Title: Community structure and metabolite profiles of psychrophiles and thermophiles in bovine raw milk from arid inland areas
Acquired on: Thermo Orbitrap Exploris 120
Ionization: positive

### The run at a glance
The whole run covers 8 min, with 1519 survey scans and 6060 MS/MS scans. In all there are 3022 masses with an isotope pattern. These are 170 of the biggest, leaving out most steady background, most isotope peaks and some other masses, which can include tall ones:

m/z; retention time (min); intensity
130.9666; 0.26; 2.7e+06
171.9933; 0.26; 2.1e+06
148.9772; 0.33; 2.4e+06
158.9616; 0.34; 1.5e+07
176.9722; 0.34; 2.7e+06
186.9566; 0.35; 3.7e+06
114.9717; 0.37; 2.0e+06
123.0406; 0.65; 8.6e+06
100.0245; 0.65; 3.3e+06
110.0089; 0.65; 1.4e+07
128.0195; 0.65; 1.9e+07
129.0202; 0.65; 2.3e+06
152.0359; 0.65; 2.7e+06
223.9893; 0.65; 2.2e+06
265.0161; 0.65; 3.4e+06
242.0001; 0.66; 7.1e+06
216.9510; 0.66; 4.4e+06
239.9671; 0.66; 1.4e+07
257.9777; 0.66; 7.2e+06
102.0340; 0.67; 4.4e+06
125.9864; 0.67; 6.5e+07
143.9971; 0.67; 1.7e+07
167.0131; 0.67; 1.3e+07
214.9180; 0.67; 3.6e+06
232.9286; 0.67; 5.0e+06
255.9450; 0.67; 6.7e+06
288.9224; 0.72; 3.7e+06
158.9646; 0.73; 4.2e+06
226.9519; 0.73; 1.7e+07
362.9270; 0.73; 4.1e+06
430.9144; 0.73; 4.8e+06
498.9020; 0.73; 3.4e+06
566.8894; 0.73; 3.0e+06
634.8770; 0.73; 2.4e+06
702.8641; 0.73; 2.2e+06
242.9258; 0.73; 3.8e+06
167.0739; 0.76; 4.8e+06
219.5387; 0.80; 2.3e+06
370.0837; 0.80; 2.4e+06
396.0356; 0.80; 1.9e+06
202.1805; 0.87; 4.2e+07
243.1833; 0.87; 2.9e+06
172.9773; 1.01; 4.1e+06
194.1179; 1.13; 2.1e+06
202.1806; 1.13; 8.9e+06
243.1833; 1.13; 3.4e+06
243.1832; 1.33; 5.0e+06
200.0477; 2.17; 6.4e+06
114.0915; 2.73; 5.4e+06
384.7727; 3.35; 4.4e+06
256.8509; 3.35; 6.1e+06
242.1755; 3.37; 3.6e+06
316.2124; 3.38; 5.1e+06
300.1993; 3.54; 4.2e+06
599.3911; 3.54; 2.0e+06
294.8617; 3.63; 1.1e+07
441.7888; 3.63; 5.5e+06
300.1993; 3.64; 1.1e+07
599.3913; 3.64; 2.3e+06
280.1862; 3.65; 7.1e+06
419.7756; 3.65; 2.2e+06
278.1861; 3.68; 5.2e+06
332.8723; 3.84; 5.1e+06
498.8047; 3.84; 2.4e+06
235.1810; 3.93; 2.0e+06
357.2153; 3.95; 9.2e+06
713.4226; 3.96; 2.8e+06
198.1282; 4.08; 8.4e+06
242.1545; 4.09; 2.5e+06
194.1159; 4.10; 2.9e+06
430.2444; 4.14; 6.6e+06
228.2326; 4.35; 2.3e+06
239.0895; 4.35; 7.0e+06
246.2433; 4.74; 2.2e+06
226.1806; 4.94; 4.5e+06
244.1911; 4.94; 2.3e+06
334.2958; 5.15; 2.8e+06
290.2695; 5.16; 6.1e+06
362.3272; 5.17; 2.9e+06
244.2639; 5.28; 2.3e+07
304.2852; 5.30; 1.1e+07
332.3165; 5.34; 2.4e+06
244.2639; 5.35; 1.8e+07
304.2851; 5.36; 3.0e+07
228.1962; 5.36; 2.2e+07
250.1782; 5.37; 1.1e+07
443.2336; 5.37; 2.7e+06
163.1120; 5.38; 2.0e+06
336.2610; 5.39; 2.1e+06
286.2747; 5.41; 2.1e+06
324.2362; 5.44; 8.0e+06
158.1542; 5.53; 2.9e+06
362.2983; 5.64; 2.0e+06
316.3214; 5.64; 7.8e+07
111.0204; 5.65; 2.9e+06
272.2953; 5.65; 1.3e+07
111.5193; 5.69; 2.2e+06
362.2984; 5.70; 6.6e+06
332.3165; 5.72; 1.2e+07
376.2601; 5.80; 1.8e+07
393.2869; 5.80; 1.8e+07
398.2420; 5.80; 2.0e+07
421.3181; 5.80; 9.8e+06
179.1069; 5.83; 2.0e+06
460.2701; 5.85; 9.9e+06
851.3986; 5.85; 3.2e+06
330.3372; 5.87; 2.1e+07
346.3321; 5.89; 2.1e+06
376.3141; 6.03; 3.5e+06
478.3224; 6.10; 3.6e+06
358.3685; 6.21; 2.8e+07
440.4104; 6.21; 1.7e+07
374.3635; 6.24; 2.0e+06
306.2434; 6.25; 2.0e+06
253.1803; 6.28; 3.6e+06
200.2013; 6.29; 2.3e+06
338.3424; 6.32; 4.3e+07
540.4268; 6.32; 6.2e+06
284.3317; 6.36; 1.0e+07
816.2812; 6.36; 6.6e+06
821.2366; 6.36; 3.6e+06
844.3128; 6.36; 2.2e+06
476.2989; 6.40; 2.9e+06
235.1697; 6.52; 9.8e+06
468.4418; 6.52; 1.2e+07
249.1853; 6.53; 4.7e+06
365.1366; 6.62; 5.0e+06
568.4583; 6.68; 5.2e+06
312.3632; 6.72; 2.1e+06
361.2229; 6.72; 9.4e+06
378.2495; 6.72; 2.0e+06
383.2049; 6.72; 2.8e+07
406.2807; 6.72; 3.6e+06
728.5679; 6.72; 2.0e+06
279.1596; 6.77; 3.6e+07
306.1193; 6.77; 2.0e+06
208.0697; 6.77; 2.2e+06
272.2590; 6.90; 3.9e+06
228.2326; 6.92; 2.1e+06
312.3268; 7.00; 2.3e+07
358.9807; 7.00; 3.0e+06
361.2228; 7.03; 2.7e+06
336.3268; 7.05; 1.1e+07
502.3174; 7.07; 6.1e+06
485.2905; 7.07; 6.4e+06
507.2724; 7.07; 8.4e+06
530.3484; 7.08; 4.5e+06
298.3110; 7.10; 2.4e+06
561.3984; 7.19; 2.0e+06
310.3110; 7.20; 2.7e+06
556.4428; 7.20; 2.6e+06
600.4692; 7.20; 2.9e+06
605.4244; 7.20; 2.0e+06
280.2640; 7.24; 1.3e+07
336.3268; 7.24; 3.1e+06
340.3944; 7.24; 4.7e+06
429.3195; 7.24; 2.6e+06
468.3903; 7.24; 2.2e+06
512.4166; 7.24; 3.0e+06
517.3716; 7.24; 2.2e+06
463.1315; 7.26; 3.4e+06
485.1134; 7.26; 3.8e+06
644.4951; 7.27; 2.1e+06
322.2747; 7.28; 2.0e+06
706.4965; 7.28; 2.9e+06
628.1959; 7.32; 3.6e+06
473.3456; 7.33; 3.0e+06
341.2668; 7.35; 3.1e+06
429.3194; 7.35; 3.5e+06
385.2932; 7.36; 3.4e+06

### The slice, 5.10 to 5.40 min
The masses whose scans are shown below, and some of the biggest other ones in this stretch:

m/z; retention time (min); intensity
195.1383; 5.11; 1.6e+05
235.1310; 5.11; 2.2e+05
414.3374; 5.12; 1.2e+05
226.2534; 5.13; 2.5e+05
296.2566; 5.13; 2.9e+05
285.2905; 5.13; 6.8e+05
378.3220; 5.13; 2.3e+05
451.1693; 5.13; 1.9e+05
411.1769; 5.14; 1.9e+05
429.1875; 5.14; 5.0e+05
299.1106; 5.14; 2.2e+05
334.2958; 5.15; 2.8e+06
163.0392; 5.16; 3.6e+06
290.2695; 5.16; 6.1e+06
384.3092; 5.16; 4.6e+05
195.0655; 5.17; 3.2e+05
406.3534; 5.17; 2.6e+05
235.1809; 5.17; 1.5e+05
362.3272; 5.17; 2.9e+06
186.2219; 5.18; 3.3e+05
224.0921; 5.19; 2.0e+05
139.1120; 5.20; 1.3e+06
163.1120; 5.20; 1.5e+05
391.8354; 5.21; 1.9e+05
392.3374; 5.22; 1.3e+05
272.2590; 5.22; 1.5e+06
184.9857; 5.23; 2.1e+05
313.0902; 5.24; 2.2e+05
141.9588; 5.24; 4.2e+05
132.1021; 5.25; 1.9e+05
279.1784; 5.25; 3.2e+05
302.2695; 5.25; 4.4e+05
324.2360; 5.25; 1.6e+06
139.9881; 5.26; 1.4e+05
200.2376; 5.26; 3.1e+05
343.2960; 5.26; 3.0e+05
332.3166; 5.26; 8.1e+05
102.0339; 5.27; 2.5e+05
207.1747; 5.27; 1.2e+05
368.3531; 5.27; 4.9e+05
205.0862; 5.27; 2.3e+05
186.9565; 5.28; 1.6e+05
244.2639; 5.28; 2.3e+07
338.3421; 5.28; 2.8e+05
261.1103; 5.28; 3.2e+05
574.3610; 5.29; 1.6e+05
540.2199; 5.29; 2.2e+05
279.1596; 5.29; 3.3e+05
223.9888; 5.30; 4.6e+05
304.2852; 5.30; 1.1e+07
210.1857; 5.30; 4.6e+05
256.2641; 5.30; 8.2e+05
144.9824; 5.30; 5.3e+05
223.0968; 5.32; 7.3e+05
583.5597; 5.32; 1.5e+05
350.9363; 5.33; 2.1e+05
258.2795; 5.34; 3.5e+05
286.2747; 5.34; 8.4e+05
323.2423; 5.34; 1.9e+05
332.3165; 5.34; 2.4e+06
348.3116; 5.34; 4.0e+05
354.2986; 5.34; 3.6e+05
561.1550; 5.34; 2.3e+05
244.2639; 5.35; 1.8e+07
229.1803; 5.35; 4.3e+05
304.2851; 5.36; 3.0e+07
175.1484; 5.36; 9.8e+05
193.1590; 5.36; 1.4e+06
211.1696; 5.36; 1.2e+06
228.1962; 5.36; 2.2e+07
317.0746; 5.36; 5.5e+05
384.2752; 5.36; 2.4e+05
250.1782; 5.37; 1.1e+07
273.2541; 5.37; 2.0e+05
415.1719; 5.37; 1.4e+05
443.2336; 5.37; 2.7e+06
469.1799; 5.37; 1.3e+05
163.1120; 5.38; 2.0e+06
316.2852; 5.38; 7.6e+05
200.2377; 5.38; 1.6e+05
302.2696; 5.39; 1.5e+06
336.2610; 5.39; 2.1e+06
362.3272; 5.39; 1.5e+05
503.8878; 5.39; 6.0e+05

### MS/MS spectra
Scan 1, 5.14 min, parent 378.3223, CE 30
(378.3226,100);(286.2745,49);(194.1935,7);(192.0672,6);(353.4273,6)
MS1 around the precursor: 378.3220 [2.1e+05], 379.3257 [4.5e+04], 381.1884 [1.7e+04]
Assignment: Ion formula probably C20H44NO5+. Estimated probability 0.66.
Peak formulas, by exact mass:
378.3226 = C20H44NO5+ precursor
286.2745 = C17H36NO2+ loss of C3H8O3

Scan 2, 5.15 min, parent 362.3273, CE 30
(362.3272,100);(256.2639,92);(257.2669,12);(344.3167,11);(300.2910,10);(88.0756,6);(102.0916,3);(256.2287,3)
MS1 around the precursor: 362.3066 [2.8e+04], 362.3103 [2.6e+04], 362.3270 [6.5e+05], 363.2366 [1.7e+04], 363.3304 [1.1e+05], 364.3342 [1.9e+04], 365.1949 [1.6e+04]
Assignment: Ion C20H44NO4+, likely [M+H]+ of C20H43NO4; structure open. Estimated probability 0.98.
Chance of each structure for C20H43NO4 [M+H]+:
0.15 CCCCCCCCCCCCN(CCO)CCOCCOCCO (in silico)
0.06 CCCCCCCCCCCCN(CCOCCO)CCOCCO
0.79 other
Peak formulas, by exact mass:
362.3272 = C20H44NO4+ precursor
344.3167 = C20H42NO3+ loss of H2O
300.2910 = C18H38NO2+ loss of C2H6O2
256.2639 = C16H34NO+ loss of C4H10O3
88.0756 = C4H10NO+

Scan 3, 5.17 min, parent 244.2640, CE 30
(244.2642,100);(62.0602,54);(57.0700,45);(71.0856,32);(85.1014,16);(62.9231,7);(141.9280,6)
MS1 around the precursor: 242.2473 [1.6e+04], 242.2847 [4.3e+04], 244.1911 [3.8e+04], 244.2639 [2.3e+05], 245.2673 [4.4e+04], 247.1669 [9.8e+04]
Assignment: Composition C15H34NO+; not identified further. Estimated probability 1.00.
Peak formulas, by exact mass:
244.2642 = C15H34NO+ precursor
85.1014 = C6H13+ loss of C9H21NO
71.0856 = C5H11+ loss of C10H23NO
62.0602 = C2H8NO+ loss of C13H26
57.0700 = C4H9+ loss of C11H25NO

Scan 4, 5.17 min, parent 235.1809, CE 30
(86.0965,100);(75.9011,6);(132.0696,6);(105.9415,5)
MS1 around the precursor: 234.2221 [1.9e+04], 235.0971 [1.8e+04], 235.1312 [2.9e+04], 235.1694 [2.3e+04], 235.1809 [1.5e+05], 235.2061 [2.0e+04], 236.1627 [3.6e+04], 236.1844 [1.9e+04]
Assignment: Ion C14H23N2O+, likely [M+H]+ of C14H22N2O; structure open. Estimated probability 0.97.
Peak formulas, by exact mass:
86.0965 = C5H12N+ loss of C9H11NO

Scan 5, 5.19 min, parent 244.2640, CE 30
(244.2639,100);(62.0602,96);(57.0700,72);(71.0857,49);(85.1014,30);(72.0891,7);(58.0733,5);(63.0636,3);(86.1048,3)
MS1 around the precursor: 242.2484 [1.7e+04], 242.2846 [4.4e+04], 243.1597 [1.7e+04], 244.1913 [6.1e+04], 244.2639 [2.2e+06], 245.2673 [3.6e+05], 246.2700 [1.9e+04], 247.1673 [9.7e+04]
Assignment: Composition C15H34NO+; not identified further. Estimated probability 1.00.
Peak formulas, by exact mass:
244.2639 = C15H34NO+ precursor
85.1014 = C6H13+ loss of C9H21NO
71.0857 = C5H11+ loss of C10H23NO
62.0602 = C2H8NO+ loss of C13H26
57.0700 = C4H9+ loss of C11H25NO

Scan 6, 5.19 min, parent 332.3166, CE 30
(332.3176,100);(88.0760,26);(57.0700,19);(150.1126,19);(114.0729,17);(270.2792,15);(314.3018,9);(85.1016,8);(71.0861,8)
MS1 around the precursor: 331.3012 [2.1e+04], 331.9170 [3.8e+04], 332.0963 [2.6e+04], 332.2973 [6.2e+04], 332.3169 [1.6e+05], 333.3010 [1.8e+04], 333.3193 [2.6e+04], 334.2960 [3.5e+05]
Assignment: Composition C19H42NO3+; not identified further. Estimated probability 1.00.
Peak formulas, by exact mass:
332.3176 = C19H42NO3+ precursor
270.2792 = C17H36NO+ loss of C2H6O2
150.1126 = C6H16NO3+ loss of C13H26
88.0760 = C4H10NO+
85.1016 = C6H13+
71.0861 = C5H11+
57.0700 = C4H9+

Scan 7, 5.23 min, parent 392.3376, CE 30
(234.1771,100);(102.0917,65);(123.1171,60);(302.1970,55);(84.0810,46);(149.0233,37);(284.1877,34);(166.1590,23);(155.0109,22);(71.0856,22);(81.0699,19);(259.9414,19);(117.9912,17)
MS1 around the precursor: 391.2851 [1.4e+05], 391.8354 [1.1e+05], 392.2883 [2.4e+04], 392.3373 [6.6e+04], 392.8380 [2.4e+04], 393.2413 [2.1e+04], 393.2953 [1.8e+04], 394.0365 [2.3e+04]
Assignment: By mass alone: 166.1590 C11H20N+, 149.0233 C8H5O3+, 123.1171 C9H15+, 102.0917 C5H12NO+, 84.0810 C5H10N+, 81.0699 C6H9+, 71.0856 C5H11+. Possible markers: 149.0233 (phthalate), 84.0810 (lysine or pipecolate immonium). The spectrum may be mixed.

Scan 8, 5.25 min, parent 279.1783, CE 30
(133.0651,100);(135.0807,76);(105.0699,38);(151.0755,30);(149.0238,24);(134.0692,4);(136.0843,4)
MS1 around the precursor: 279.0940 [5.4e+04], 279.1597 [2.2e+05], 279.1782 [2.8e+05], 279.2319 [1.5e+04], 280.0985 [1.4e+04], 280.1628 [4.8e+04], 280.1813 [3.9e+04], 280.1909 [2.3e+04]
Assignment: By mass alone: 135.0807 C9H11O+, 105.0699 C8H9+. Tentative formulas, best first: C17H27OS+, score 0.38. The spectrum may be mixed.

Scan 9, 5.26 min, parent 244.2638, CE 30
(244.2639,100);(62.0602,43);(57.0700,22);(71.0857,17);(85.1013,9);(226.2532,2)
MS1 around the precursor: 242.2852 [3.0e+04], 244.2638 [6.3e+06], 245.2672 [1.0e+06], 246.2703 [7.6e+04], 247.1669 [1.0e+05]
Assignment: Ion C15H34NO+, likely [M+H]+ of C15H33NO; structure open. Estimated probability 0.99.
Peak formulas, by exact mass:
244.2639 = C15H34NO+ precursor
85.1013 = C6H13+ loss of C9H21NO
71.0857 = C5H11+ loss of C10H23NO
62.0602 = C2H8NO+ loss of C13H26
57.0700 = C4H9+ loss of C11H25NO

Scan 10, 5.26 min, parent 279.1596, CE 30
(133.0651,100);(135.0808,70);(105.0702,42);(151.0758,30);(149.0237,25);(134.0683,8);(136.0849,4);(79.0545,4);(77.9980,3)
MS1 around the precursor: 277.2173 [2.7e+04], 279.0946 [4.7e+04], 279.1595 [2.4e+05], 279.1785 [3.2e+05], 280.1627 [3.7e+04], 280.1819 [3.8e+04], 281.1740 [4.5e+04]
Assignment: Ion C16H23O4+, likely [M+H]+ of C16H22O4; structure open. Estimated probability 0.91.
Peak formulas, by exact mass:
151.0758 = C9H11O2+ loss of C7H12O2
149.0237 = C8H5O3+ loss of C8H18O
135.0808 = C9H11O+ loss of C7H12O3
133.0651 = C9H9O+ loss of C7H14O3
105.0702 = C8H9+ loss of C8H14O4

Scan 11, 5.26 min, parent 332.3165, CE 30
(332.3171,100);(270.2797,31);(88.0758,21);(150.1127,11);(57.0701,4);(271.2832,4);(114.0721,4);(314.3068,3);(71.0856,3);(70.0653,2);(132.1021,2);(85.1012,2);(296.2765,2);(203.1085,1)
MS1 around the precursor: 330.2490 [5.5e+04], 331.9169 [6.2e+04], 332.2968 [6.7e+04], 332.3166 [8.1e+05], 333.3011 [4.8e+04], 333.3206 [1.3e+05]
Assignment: Ion C19H42NO3+, likely [M+H]+ of C19H41NO3; structure open. Estimated probability 0.87.
Chance of each structure for C19H41NO3 [M+H]+:
0.20 CCCCCCCCCCCCCN(CCO)CCOCCO (in silico)
0.80 other
Peak formulas, by exact mass:
332.3171 = C19H42NO3+ precursor
314.3068 = C19H40NO2+ loss of H2O
270.2797 = C17H36NO+ loss of C2H6O2
150.1127 = C6H16NO3+ loss of C13H26
132.1021 = C6H14NO2+
88.0758 = C4H10NO+
85.1012 = C6H13+
71.0856 = C5H11+
70.0653 = C4H8N+
57.0701 = C4H9+

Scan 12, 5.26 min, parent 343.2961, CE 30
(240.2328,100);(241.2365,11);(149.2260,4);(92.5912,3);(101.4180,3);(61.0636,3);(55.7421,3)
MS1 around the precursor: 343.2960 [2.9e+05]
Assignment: Composition C19H39N2O3+; not identified further. Estimated probability 1.00. Class: Carboxylic acids and derivatives.
Peak formulas, by exact mass:
240.2328 = C15H30NO+ loss of C4H9NO2

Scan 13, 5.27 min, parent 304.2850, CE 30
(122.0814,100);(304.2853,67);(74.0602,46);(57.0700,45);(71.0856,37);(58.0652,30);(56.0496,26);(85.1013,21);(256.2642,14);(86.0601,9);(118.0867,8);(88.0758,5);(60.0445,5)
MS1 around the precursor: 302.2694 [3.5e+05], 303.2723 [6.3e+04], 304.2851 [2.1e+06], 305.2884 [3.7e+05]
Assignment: Composition C17H38NO3+; not identified further. Estimated probability 0.96.
Peak formulas, by exact mass:
304.2853 = C17H38NO3+ precursor
256.2642 = C16H34NO+ loss of CH4O2
122.0814 = C4H12NO3+ loss of C13H26
118.0867 = C5H12NO2+ loss of C12H26O
88.0758 = C4H10NO+
86.0601 = C4H8NO+
85.1013 = C6H13+
74.0602 = C3H8NO+
71.0856 = C5H11+
60.0445 = C2H6NO+
58.0652 = C3H8N+
57.0700 = C4H9+
56.0496 = C3H6N+

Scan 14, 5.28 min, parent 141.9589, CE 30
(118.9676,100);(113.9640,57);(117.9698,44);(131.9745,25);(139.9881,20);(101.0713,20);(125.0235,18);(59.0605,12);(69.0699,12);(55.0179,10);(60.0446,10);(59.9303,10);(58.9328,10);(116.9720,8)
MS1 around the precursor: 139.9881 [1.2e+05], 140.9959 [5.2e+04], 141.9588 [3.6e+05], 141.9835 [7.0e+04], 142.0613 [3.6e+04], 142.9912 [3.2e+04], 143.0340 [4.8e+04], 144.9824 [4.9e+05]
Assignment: Reads as inorganic or metal-containing ion. Estimated probability 0.80.

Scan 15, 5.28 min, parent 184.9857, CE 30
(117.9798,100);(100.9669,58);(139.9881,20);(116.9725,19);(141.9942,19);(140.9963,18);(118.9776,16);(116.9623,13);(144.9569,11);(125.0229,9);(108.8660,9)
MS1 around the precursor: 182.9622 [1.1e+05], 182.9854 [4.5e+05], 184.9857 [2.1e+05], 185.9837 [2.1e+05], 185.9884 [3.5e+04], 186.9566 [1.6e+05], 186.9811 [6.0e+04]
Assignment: Reads as inorganic or metal-containing ion. Estimated probability 0.80.

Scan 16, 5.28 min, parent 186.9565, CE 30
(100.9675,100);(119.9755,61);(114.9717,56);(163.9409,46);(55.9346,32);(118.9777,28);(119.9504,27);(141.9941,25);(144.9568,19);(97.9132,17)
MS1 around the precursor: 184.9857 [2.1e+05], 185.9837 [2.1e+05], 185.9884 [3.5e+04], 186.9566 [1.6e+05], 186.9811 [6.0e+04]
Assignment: Reads as inorganic or metal-containing ion. Estimated probability 0.80.

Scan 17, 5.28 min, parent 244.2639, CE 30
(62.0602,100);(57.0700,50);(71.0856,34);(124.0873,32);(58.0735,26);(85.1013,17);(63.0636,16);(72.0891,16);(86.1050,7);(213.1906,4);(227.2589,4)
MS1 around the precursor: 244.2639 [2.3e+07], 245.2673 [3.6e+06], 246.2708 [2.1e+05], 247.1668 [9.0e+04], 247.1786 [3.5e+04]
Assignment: Ion C15H34NO+, likely [M+H]+ of C15H33NO; structure open. Estimated probability 0.94.
Chance of each structure for C15H33NO [M+H]+:
0.17 2-(tridecan-2-ylamino)ethanol, CCCCCCCCCCCC(C)NCCO
0.83 other
Peak formulas, by exact mass:
85.1013 = C6H13+ loss of C9H21NO
71.0856 = C5H11+ loss of C10H23NO
62.0602 = C2H8NO+ loss of C13H26
57.0700 = C4H9+ loss of C11H25NO

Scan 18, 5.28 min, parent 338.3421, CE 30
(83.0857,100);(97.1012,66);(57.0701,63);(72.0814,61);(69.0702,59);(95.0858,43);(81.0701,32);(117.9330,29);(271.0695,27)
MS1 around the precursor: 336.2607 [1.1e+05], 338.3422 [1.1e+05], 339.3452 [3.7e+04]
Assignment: Ion C22H44NO+, likely [M+H]+ of C22H43NO; structure open. Estimated probability 0.71.
Peak formulas, by exact mass:
97.1012 = C7H13+
95.0858 = C7H11+
83.0857 = C6H11+
81.0701 = C6H9+
72.0814 = C4H10N+
69.0702 = C5H9+
57.0701 = C4H9+

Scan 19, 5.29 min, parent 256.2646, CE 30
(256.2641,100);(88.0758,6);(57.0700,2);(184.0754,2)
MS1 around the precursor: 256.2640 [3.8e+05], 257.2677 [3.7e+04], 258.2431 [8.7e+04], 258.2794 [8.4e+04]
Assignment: Comes out with scan 13, which has this ion among its fragments, so it may be a piece formed before the scan. Going by this scan only: Ion C16H34NO+, likely [M+H]+ of C16H33NO; structure open. This scan alone may not settle the call. Estimated probability 0.71.
Chance of each structure for C16H33NO [M+H]+:
0.11 Palmitamide, CCCCCCCCCCCCCCCC(N)=O
0.89 other
Peak formulas, by exact mass:
256.2641 = C16H34NO+ precursor
88.0758 = C4H10NO+ loss of C12H24
57.0700 = C4H9+ loss of C12H25NO

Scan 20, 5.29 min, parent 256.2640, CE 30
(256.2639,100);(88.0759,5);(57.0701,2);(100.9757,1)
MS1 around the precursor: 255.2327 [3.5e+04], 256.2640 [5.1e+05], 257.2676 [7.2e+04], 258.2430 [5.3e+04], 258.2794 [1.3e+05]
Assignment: Elutes with scan 13, whose fragments include this mass, so it may be a piece formed before the scan. From this scan alone: Ion C16H34NO+, likely [M+H]+ of C16H33NO; structure open. Estimated probability 0.83.
Chance of each structure for C16H33NO [M+H]+:
0.36 Palmitamide, CCCCCCCCCCCCCCCC(N)=O
0.05 2-methyl-N-(10-methylundecyl)propanamide, CC(C)CCCCCCCCCNC(=O)C(C)C
0.59 other
Peak formulas, by exact mass:
256.2639 = C16H34NO+ precursor
88.0759 = C4H10NO+ loss of C12H24
57.0701 = C4H9+ loss of C12H25NO

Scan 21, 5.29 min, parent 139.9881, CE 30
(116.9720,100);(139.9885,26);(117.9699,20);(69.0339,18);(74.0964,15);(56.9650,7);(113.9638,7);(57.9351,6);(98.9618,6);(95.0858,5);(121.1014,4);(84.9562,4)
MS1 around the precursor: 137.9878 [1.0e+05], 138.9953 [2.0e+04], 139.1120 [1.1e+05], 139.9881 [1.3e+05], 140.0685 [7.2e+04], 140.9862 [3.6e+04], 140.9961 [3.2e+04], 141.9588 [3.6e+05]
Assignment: Reads as inorganic or metal-containing ion. Estimated probability 0.80.

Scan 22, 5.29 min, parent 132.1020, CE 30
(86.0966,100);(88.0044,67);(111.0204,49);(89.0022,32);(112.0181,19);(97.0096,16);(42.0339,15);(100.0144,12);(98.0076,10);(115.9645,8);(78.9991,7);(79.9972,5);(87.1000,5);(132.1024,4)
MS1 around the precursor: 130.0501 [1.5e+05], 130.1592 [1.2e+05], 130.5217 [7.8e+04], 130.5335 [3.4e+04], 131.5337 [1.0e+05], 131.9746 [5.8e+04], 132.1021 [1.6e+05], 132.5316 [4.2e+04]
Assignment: Composition C6H14NO2+; not identified further. This scan alone may not settle the call. Much of the strong signal is not assigned to this ion. The spectrum may be mixed.

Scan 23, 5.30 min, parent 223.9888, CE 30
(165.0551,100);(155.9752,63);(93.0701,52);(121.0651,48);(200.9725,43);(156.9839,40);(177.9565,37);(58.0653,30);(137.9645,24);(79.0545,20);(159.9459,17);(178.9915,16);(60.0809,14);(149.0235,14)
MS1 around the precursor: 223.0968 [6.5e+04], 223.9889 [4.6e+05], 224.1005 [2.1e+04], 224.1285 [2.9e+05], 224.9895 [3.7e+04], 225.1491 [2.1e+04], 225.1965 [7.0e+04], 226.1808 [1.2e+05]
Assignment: No confident match or formula.

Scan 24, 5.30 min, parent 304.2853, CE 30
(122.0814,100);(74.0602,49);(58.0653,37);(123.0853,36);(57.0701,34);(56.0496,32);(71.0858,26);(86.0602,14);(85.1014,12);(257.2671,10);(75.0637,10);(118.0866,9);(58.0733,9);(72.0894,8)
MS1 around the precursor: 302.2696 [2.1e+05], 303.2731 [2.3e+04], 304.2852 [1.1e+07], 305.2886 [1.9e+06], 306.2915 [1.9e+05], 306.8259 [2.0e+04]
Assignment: Ion C17H38NO3+, likely [M+H]+ of C17H37NO3; structure open. Estimated probability 0.78.
Chance of each structure for C17H37NO3 [M+H]+:
0.51 N,N-bis(2-hydroxyethyl)tridecan-1-amine oxide, CCCCCCCCCCCCC[N+]([O-])(CCO)CCO
0.03 CCCCCCCCCCCC(C)[N+]([O-])(CCO)CCO (in silico)
0.46 other
Peak formulas, by exact mass:
122.0814 = C4H12NO3+ loss of C13H26
118.0866 = C5H12NO2+ loss of C12H26O
86.0602 = C4H8NO+
85.1014 = C6H13+
74.0602 = C3H8NO+
71.0858 = C5H11+
58.0653 = C3H8N+
57.0701 = C4H9+
56.0496 = C3H6N+

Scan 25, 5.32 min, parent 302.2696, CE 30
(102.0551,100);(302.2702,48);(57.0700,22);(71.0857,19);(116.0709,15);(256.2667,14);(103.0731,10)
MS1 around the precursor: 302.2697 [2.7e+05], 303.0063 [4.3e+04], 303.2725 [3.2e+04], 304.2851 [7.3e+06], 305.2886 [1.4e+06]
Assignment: [M+H]+ of C17H35NO3; a weak lead is CCCCCCCCCCCCCNC(C(=O)O)C(C)O or something close to it. Estimated probability 0.57.
Peak formulas, by exact mass:
302.2702 = C17H36NO3+ precursor
116.0709 = C5H10NO2+ loss of C12H26O
102.0551 = C4H8NO2+
71.0857 = C5H11+
57.0700 = C4H9+

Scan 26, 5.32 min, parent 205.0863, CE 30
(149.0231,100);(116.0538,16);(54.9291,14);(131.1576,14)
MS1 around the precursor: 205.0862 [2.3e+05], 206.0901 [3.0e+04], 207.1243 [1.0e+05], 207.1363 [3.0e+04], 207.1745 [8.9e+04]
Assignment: Composition C12H13O3+; not identified further. Estimated probability 0.98.
Chance of each structure for C12H14O4 [M+H-H2O]+:
0.14 Monobutyl phthalate, CCCCOC(=O)c1ccccc1C(=O)O
0.86 other
Peak formulas, by exact mass:
149.0231 = C8H5O3+ loss of C4H8

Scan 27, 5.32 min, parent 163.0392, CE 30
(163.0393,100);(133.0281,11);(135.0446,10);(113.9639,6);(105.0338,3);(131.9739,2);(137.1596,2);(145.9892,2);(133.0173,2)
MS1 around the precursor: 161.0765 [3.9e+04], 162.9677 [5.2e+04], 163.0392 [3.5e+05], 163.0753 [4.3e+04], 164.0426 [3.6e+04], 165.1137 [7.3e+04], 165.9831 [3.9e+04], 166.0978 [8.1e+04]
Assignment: Ion C9H7O3+, likely [M+H]+ of C9H6O3; structure open. Estimated probability 0.70.
Chance of each structure for C9H6O3 [M+H]+:
0.07 4-Methylphthalic anhydride, Cc1ccc2c(c1)C(=O)OC2=O
0.05 1a,7b-dihydrooxireno[2,3-c]isochromen-3-one, O=C1OC2OC2c2ccccc21
0.88 other
Peak formulas, by exact mass:
163.0393 = C9H7O3+ precursor
135.0446 = C8H7O2+ loss of CO
133.0281 = C8H5O2+ loss of CH2O
105.0338 = C7H5O+ loss of C2H2O2

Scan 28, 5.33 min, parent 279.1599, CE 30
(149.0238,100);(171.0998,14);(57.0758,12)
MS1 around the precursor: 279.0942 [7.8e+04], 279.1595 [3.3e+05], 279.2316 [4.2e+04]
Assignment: Ion C16H23O4+, likely [M+H]+ of C16H22O4; structure open. Estimated probability 0.78.
Peak formulas, by exact mass:
149.0238 = C8H5O3+ loss of C8H18O

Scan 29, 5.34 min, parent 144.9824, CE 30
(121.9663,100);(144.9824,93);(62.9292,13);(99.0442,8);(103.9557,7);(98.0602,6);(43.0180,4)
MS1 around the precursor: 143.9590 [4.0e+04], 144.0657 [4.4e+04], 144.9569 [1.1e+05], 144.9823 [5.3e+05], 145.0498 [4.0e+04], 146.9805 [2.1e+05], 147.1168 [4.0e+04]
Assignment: Reads as inorganic or metal-containing ion. Estimated probability 0.80.

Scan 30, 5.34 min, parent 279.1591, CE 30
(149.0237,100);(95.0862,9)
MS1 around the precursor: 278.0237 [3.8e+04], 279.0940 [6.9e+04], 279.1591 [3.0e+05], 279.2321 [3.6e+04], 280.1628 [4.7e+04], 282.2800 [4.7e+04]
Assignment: Ion C16H23O4+, likely [M+H]+ of C16H22O4; structure open. Estimated probability 0.73. Class: Benzene and substituted derivatives. This scan alone may not settle the call.
Chance of each structure for C16H22O4 [M+H]+:
0.28 Diisobutyl phthalate, CC(C)COC(=O)c1ccccc1C(=O)OCC(C)C
0.04 Dibutyl phthalate, CCCCOC(=O)c1ccccc1C(=O)OCCCC
0.04 Octyl hydrogen phthalate, CCCCCCCCOC(=O)c1ccccc1C(=O)O
0.64 other
Peak formulas, by exact mass:
149.0237 = C8H5O3+ loss of C8H18O
95.0862 = C7H11+ loss of C9H12O4

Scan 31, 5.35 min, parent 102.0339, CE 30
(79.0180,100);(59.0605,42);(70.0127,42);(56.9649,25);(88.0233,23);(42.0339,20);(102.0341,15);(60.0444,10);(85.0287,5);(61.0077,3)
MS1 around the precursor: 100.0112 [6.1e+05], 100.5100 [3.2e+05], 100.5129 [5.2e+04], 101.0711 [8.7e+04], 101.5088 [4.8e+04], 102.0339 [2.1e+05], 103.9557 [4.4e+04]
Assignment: Unknown.

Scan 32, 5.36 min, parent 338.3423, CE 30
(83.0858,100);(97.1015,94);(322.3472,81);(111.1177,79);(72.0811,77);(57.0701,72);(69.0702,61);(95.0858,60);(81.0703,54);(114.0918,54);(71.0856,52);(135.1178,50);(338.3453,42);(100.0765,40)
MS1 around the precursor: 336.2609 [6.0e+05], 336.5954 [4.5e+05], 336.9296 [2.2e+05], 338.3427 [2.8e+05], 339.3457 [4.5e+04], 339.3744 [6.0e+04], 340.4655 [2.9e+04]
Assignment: Probably FA 22:1 amide, C22H43NO, as [M+H]+. Estimated probability 0.72.
Peak formulas, by exact mass:
338.3453 = C22H44NO+ precursor
135.1178 = C10H15+
114.0918 = C6H12NO+
111.1177 = C8H15+
100.0765 = C5H10NO+
97.1015 = C7H13+
95.0858 = C7H11+
83.0858 = C6H11+
81.0703 = C6H9+
72.0811 = C4H10N+
71.0856 = C5H11+
69.0702 = C5H9+
57.0701 = C4H9+

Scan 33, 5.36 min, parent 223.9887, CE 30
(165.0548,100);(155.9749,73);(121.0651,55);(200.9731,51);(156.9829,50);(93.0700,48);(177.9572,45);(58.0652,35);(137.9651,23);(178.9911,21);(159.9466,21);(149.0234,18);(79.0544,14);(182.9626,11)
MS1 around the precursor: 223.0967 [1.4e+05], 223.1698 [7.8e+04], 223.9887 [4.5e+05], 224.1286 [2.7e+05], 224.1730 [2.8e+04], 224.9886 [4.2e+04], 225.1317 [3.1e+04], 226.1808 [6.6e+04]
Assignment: No confident match or formula.

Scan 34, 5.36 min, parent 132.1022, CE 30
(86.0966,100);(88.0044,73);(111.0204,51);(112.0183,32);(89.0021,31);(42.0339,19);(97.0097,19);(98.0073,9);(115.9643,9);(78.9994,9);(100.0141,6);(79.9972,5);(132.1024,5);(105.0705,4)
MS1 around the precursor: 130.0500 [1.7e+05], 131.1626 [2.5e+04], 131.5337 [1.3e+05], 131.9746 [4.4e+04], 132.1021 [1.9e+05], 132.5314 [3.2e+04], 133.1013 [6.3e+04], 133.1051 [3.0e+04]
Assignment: Ion C6H14NO2+, likely [M+H]+ of C6H13NO2; structure open. Much of the strong signal is not assigned to this ion. The spectrum may be mixed.

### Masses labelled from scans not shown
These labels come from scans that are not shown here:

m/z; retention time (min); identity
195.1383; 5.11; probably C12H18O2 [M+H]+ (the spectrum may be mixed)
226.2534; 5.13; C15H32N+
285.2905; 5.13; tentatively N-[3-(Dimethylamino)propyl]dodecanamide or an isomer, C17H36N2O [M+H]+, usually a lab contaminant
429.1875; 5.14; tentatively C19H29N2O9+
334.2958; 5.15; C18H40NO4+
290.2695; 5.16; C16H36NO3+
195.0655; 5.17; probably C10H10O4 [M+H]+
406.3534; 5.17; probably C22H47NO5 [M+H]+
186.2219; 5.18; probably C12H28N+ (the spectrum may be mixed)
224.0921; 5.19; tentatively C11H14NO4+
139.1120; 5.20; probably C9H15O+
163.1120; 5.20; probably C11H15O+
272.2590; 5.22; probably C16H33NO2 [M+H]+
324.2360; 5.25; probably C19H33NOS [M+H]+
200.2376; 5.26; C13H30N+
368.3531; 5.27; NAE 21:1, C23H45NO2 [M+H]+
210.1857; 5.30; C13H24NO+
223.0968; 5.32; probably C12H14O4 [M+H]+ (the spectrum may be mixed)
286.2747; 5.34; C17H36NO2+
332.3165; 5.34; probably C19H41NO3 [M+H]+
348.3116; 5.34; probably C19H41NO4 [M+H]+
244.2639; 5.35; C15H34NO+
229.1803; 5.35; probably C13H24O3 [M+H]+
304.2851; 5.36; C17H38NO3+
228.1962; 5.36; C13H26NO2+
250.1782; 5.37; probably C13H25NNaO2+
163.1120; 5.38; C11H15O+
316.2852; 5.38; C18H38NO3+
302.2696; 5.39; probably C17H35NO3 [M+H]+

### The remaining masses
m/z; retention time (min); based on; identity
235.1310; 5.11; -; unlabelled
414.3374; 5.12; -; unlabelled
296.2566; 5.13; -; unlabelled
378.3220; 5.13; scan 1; tentatively C20H44NO5+
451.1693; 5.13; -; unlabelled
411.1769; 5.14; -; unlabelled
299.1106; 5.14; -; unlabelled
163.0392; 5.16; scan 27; probably C9H6O3 [M+H]+
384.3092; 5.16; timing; probably [M+Na]+ of the molecule that gives 362.3272 (C20H43NO4)
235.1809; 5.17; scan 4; probably C14H22N2O [M+H]+
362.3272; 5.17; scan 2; probably C20H43NO4 [M+H]+
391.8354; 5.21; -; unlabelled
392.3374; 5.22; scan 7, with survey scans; probably an isotope peak of 391.8354
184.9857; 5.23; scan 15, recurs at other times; probably an inorganic or metal-containing ion (perhaps background, or a peak's tail)
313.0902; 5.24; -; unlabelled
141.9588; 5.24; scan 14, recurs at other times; probably an inorganic or metal-containing ion (perhaps background, or a peak's tail)
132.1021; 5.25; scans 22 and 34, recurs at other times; probably C6H13NO2 [M+H]+ (the spectrum may be mixed) (perhaps background, or a peak's tail)
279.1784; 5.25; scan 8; unlabelled
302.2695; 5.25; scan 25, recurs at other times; tentatively CCCCCCCCCCCCCNC(C(=O)O)C(C)O or an isomer, C17H35NO3 [M+H]+ (perhaps background, or a peak's tail)
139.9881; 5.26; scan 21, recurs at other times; probably an inorganic or metal-containing ion (perhaps background, or a peak's tail)
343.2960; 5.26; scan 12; C19H39N2O3+
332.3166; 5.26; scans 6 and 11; probably C19H41NO3 [M+H]+
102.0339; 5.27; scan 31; unlabelled
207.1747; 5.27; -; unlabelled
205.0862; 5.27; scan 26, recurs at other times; C12H13O3+ (perhaps background, or a peak's tail)
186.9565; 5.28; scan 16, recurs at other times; probably an inorganic or metal-containing ion (perhaps background, or a peak's tail)
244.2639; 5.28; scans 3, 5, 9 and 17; probably C15H33NO [M+H]+
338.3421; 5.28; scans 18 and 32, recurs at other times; likely FA 22:1 amide, C22H43NO [M+H]+, usually a lab contaminant (perhaps background, or a peak's tail)
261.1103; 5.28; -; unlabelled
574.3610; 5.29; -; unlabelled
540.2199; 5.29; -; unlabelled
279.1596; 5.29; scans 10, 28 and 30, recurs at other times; probably C16H22O4 [M+H]+ (perhaps background, or a peak's tail)
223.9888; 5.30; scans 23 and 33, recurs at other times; unlabelled (perhaps background, or a peak's tail)
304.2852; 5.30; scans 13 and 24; probably C17H37NO3 [M+H]+
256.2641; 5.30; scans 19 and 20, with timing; C16H34NO+, probably an in-source fragment of the molecule that gives 304.2852 (C17H37NO3)
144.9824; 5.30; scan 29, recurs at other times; probably an inorganic or metal-containing ion (perhaps background, or a peak's tail)
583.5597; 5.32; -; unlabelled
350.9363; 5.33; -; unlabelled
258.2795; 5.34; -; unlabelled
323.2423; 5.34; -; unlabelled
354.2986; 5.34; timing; probably [M+Na]+ of the molecule that gives 332.3165 (C19H41NO3)
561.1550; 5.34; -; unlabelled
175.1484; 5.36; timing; probably [M+H-2H2O]+ of the molecule that gives 228.1962 (C13H22O2)
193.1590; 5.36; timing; probably [M+H-2H2O]+ of the molecule that gives 229.1803 (C13H24O3)
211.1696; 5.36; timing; probably [M+H-H2O]+ of the molecule that gives 229.1803 (C13H24O3)
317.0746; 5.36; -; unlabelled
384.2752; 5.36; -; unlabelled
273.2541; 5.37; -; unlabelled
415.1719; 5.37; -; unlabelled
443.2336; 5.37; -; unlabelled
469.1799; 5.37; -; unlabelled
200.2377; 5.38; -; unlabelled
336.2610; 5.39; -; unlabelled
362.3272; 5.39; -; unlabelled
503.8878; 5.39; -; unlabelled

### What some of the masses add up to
- At 5.17 min, 2 masses probably come from one molecule, C20H43NO4: 362.3272 [M+H]+ and 384.3092 [M+Na]+.
- At 5.30 min, 2 masses probably come from one molecule, C17H37NO3: 304.2852 [M+H]+ and 256.2641 fragment.
- At 5.34 min, 2 masses probably come from one molecule, C19H41NO3: 332.3165 [M+H]+ and 354.2986 [M+Na]+.
- At 5.35 min, 3 masses probably come from one molecule, C13H24O3: 229.1803 [M+H]+, 211.1696 [M+H-H2O]+ and 193.1590 [M+H-2H2O]+.
- At 5.36 min, 2 masses probably come from one molecule, C13H22O2: 228.1962 [M+NH4]+ and 175.1484 [M+H-2H2O]+.